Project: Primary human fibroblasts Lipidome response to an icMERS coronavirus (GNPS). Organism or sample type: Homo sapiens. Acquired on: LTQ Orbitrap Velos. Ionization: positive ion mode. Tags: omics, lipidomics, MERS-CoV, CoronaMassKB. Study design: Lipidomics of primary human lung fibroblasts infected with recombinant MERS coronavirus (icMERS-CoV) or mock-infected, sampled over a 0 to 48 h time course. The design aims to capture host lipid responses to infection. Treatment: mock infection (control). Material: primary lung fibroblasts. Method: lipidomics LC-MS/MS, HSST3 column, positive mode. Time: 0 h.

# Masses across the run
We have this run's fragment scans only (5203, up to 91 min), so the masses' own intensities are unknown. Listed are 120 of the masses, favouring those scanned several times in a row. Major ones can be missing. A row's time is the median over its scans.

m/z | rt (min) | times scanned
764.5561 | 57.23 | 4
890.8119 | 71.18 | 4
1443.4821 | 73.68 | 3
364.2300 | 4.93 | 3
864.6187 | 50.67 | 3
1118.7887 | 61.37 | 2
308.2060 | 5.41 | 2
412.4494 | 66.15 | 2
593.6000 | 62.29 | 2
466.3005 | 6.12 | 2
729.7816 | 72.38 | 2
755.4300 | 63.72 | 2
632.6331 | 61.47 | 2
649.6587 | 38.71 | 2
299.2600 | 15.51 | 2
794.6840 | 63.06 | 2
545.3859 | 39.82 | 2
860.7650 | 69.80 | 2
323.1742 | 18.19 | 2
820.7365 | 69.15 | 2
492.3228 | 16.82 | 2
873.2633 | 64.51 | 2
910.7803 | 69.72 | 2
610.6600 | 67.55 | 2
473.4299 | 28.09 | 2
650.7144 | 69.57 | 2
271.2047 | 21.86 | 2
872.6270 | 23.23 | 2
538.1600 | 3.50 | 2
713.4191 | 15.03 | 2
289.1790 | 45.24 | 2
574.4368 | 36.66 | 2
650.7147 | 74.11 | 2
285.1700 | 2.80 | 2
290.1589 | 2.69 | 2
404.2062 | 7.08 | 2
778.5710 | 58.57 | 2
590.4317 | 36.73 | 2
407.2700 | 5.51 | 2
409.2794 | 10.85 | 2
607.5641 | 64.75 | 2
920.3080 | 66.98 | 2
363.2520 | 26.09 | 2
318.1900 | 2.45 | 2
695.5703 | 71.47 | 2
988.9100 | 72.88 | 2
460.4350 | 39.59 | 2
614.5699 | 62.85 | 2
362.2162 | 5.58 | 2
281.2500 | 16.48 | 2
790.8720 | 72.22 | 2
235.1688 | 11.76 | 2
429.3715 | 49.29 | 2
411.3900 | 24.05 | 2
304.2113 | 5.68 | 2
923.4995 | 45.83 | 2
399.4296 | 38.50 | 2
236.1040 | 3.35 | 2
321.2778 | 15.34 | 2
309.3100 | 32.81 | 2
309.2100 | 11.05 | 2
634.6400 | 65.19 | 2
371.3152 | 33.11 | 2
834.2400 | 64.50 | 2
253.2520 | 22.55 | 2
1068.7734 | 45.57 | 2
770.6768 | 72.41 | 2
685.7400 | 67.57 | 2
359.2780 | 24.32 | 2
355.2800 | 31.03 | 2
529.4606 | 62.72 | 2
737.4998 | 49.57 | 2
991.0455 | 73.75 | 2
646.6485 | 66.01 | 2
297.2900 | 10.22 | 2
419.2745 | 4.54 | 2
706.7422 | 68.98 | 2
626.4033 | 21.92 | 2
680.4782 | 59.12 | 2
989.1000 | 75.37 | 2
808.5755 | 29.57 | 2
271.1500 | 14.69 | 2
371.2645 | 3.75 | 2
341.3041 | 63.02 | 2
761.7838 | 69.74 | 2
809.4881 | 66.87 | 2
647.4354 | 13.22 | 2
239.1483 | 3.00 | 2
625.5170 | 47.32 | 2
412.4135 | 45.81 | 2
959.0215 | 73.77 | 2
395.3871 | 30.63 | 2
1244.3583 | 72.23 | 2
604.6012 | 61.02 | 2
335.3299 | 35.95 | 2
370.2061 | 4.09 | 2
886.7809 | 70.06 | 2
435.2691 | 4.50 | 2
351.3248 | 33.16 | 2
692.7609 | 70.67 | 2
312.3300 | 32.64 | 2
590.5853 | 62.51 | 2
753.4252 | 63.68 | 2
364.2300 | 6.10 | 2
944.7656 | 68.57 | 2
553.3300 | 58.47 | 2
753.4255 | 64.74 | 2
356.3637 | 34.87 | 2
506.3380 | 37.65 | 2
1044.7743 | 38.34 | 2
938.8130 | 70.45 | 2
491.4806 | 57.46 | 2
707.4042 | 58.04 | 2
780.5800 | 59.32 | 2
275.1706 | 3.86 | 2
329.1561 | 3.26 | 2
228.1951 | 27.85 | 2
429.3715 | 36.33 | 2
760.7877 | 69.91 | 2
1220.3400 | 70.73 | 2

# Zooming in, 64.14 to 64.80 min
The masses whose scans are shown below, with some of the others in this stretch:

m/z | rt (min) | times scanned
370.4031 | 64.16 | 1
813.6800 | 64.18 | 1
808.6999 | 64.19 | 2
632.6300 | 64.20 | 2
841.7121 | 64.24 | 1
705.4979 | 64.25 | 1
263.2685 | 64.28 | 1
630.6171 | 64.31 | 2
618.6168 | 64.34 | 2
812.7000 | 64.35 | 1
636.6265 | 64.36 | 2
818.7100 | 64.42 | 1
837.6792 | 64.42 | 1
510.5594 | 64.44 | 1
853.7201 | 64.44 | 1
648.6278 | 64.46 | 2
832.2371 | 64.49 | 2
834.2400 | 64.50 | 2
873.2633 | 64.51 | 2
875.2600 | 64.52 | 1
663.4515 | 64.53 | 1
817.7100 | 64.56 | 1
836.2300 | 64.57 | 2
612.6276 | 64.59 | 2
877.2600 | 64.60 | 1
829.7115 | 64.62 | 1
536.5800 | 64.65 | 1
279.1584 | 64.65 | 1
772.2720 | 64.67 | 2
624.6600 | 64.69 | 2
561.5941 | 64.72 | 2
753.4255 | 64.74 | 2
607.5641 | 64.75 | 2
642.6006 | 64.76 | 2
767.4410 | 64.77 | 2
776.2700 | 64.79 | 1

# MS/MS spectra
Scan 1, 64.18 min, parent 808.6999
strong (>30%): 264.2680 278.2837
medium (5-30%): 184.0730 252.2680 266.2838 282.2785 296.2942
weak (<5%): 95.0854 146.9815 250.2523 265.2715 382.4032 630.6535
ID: Ion C49H94NO7+, likely [M+H-H2O]+ of C49H95NO8; structure open.
Peak assignments: 630.6535 C43H84NO+ | 296.2942 C19H38NO+ | 282.2785 C18H36NO+ | 278.2837 C19H36N+ | 266.2838 C18H36N+ | 264.2680 C18H34N+ | 252.2680 C17H34N+

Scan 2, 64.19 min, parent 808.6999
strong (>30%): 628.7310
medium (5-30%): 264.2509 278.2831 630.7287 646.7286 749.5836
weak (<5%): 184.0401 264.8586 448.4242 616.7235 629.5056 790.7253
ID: The ion is C49H94NO7+. A better scan would help confirm this. Much of the strong signal is not assigned to this ion.

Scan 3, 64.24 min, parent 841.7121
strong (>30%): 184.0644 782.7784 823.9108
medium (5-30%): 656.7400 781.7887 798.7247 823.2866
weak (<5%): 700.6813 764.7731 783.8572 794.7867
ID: Ion C49H98N2O6P+, likely [M+H]+ of C49H97N2O6P; structure open. A better scan would help confirm this.

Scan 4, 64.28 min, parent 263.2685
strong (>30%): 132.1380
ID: Best ion formula, uncertain: C14H35N2O2+.
Peak assignments: 132.1380 C7H18NO+

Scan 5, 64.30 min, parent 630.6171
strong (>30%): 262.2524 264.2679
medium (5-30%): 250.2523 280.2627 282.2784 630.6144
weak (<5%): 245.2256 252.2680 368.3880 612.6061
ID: Lipid: Cer 42:2;O2 (C42H81NO3, [M+H-H2O]+). Sum composition; the individual chains are not resolved.
Peak assignments: 630.6144 precursor | 368.3880 C24H50NO+ | 282.2784 C18H36NO+ | 280.2627 C18H34NO+ | 264.2679 C18H34N+ | 262.2524 C18H32N+ | 252.2680 C17H34N+ | 250.2523 C17H32N+

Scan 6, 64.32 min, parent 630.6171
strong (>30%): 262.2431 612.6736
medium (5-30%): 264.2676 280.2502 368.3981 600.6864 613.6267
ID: The ion is C42H80NO2+. A better scan would help confirm this. Much of the strong signal is not assigned to this ion.

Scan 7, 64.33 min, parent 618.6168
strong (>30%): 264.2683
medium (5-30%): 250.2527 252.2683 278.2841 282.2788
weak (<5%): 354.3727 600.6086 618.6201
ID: Lipid: Cer 18:1;O2/23:0 (C41H81NO3, [M+H-H2O]+). Double-bond positions are not determined.
Peak assignments: 618.6201 precursor | 282.2788 C18H36NO+ | 278.2841 C19H36N+ | 264.2683 C18H34N+ | 252.2683 C17H34N+ | 250.2527 C17H32N+

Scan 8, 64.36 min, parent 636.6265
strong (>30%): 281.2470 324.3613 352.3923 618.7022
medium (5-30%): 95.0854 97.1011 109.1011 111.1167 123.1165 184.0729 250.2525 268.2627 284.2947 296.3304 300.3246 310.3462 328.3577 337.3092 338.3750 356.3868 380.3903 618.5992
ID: Probably Cer 41:1;O2, C41H81NO3, as [M+H]+.
Peak assignments: 356.3868 C23H50NO+ | 352.3923 C24H50N+ | 337.3092 C22H41O2+ | 328.3577 C21H46NO+ | 324.3613 C22H46N+ | 310.3462 C21H44N+ | 300.3246 C19H42NO+ | 296.3304 C20H42N+ | 284.2947 C18H38NO+ | 281.2470 C18H33O2+ | 268.2627 C17H34NO+ | 250.2525 C17H32N+ | 123.1165 C9H15+ | 111.1167 C8H15+ | 109.1011 C8H13+ | 97.1011 C7H13+ | 95.0854 C7H11+

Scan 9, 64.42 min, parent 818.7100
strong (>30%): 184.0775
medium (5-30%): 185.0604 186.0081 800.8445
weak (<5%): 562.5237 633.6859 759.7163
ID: Best ion formula, uncertain: C46H97N3O6P+. A better scan would help confirm this.

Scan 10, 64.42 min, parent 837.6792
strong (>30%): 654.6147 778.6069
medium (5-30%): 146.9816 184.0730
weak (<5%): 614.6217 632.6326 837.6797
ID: Probably SM 42:1;O2, C47H95N2O6P, as [M+Na]+.
Peak assignments: 837.6797 precursor | 778.6069 C44H86NNaO6P+ (C3H9N lost) | 146.9816 C2H5NaO4P+

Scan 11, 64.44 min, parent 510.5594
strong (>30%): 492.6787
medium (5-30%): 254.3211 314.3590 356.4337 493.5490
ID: The ion is C34H72NO+. A better scan would help confirm this.

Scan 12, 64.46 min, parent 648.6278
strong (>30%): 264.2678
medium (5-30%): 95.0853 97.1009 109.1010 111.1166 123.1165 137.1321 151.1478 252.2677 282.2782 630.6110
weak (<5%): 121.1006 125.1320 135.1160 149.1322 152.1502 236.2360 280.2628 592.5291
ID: Level 3: Cer 18:1;O2/24:1 | C42H81NO3 | [M+H]+. Double-bond positions are not determined.
Peak assignments: 282.2782 C18H36NO+ | 264.2678 C18H34N+ | 252.2677 C17H34N+ | 151.1478 C11H19+ | 137.1321 C10H17+ | 123.1165 C9H15+ | 111.1166 C8H15+ | 109.1010 C8H13+ | 97.1009 C7H13+ | 95.0853 C7H11+

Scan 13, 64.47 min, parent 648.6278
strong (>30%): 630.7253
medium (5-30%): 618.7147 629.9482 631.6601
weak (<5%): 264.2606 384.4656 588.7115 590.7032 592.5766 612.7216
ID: Best ion formula, uncertain: C42H82NO3+. Another ion of the same compound would help confirm this. Much of the strong signal is not assigned to this ion.

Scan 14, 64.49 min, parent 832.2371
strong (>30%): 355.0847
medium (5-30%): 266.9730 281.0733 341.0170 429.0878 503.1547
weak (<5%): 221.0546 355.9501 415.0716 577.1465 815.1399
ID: Likely siloxane background ion. A better scan would help confirm this.

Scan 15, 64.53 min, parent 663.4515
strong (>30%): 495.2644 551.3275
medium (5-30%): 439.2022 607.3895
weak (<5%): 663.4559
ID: Likely Tris(2,4-di-tert-butylphenyl)phosphate, CC(C)(C)c1ccc(OP(=O)(Oc2ccc(C(C)(C)C)cc2C(C)(C)C)Oc2ccc(C(C)(C)C)cc2C(C)(C)C)c(C(C)(C)C)c1 or a close isomer (C42H63O4P, [M+H]+). Likely class: Organic phosphoric acids and derivatives.
Chance of each structure for C42H63O4P [M+H]+: Tris(2,4-di-tert-butylphenyl)phosphate, CC(C)(C)c1ccc(OP(=O)(Oc2ccc(C(C)(C)C)cc2C(C)(C)C)Oc2ccc(C(C)(C)C)cc2C(C)(C)C)c(C(C)(C)C)c1 0.40 | tris(3,5-ditert-butylphenyl) phosphate, CC(C)(C)c1cc(OP(=O)(Oc2cc(C(C)(C)C)cc(C(C)(C)C)c2)Oc2cc(C(C)(C)C)cc(C(C)(C)C)c2)cc(C(C)(C)C)c1 0.04 | not listed 0.56
Peak assignments: 663.4559 precursor | 607.3895 C38H56O4P+ (C4H8 lost) | 551.3275 C34H48O4P+ | 495.2644 C30H40O4P+ | 439.2022 C26H32O4P+

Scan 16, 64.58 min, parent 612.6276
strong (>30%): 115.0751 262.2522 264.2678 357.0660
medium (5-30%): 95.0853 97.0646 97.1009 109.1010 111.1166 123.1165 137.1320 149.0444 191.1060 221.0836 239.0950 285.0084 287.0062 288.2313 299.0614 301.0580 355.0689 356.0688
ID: By mass alone: 137.1320 C10H17+, 123.1165 C9H15+, 111.1166 C8H15+, 109.1010 C8H13+, 97.1009 C7H13+, 95.0853 C7H11+. No formula scored well. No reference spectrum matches.

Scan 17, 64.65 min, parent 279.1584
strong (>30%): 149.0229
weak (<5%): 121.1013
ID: Tentatively Dibutyl phthalate, CCCCOC(=O)c1ccccc1C(=O)OCCCC or a related isomer (C16H22O4, [M+H]+).
Peak assignments: 149.0229 C8H5O3+

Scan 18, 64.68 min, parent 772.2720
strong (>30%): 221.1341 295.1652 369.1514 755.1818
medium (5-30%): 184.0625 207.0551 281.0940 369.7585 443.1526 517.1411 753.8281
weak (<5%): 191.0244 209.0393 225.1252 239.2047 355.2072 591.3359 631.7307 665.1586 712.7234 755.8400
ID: Likely siloxane background ion. A better scan would help confirm this.

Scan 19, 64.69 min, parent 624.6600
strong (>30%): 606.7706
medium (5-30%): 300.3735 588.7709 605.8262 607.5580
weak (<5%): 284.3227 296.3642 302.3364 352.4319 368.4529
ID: Likely inorganic or metal-containing ion.

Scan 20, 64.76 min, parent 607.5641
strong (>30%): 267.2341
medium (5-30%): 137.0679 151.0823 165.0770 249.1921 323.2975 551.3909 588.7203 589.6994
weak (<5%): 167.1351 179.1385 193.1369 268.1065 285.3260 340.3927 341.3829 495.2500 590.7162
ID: The ion is C39H75O4+. A better scan would help confirm this.

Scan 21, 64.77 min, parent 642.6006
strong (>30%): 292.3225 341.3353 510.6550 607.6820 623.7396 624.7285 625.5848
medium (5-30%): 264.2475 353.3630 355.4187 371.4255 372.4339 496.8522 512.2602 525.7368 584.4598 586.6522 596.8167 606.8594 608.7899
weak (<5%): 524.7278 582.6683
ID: Best ion formula, uncertain: C39H80NO5+.

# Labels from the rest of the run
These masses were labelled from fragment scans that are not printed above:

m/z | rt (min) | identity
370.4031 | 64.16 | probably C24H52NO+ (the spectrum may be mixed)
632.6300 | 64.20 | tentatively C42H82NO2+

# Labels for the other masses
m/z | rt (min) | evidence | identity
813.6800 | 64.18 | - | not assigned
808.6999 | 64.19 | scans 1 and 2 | probably C49H95NO8 [M+H-H2O]+
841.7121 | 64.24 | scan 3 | probably C49H97N2O6P [M+H]+
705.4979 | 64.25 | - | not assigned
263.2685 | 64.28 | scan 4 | tentatively C14H35N2O2+
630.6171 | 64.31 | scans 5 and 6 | Cer 42:2;O2, C42H81NO3 [M+H-H2O]+
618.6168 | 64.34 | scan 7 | Cer 18:1;O2/23:0, C41H81NO3 [M+H-H2O]+
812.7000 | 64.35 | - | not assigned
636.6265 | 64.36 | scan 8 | likely Cer 41:1;O2, C41H81NO3 [M+H]+
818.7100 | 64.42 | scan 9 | tentatively C46H97N3O6P+
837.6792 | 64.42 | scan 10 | likely SM 42:1;O2, C47H95N2O6P [M+Na]+
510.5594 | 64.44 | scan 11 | probably C34H72NO+
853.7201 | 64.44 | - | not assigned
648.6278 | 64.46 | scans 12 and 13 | Cer 18:1;O2/24:1, C42H81NO3 [M+H]+
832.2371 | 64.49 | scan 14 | probably a siloxane background ion
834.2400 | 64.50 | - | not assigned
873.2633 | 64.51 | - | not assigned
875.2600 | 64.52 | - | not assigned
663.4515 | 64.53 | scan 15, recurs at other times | likely Tris(2,4-di-tert-butylphenyl)phosphate or an isomer, C42H63O4P [M+H]+, usually a lab contaminant (perhaps background, or a peak's tail)
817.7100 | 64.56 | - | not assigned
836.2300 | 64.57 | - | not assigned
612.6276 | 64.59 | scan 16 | not assigned
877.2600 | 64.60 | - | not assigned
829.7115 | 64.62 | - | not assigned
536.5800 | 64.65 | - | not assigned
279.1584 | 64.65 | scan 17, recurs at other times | tentatively Dibutyl phthalate or an isomer, C16H22O4 [M+H]+, usually a lab contaminant (perhaps background, or a peak's tail)
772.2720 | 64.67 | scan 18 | probably a siloxane background ion
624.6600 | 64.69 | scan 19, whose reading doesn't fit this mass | not assigned
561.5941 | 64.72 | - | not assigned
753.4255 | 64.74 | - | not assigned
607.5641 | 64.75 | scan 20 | probably C39H75O4+
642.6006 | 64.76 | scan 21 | tentatively C39H80NO5+
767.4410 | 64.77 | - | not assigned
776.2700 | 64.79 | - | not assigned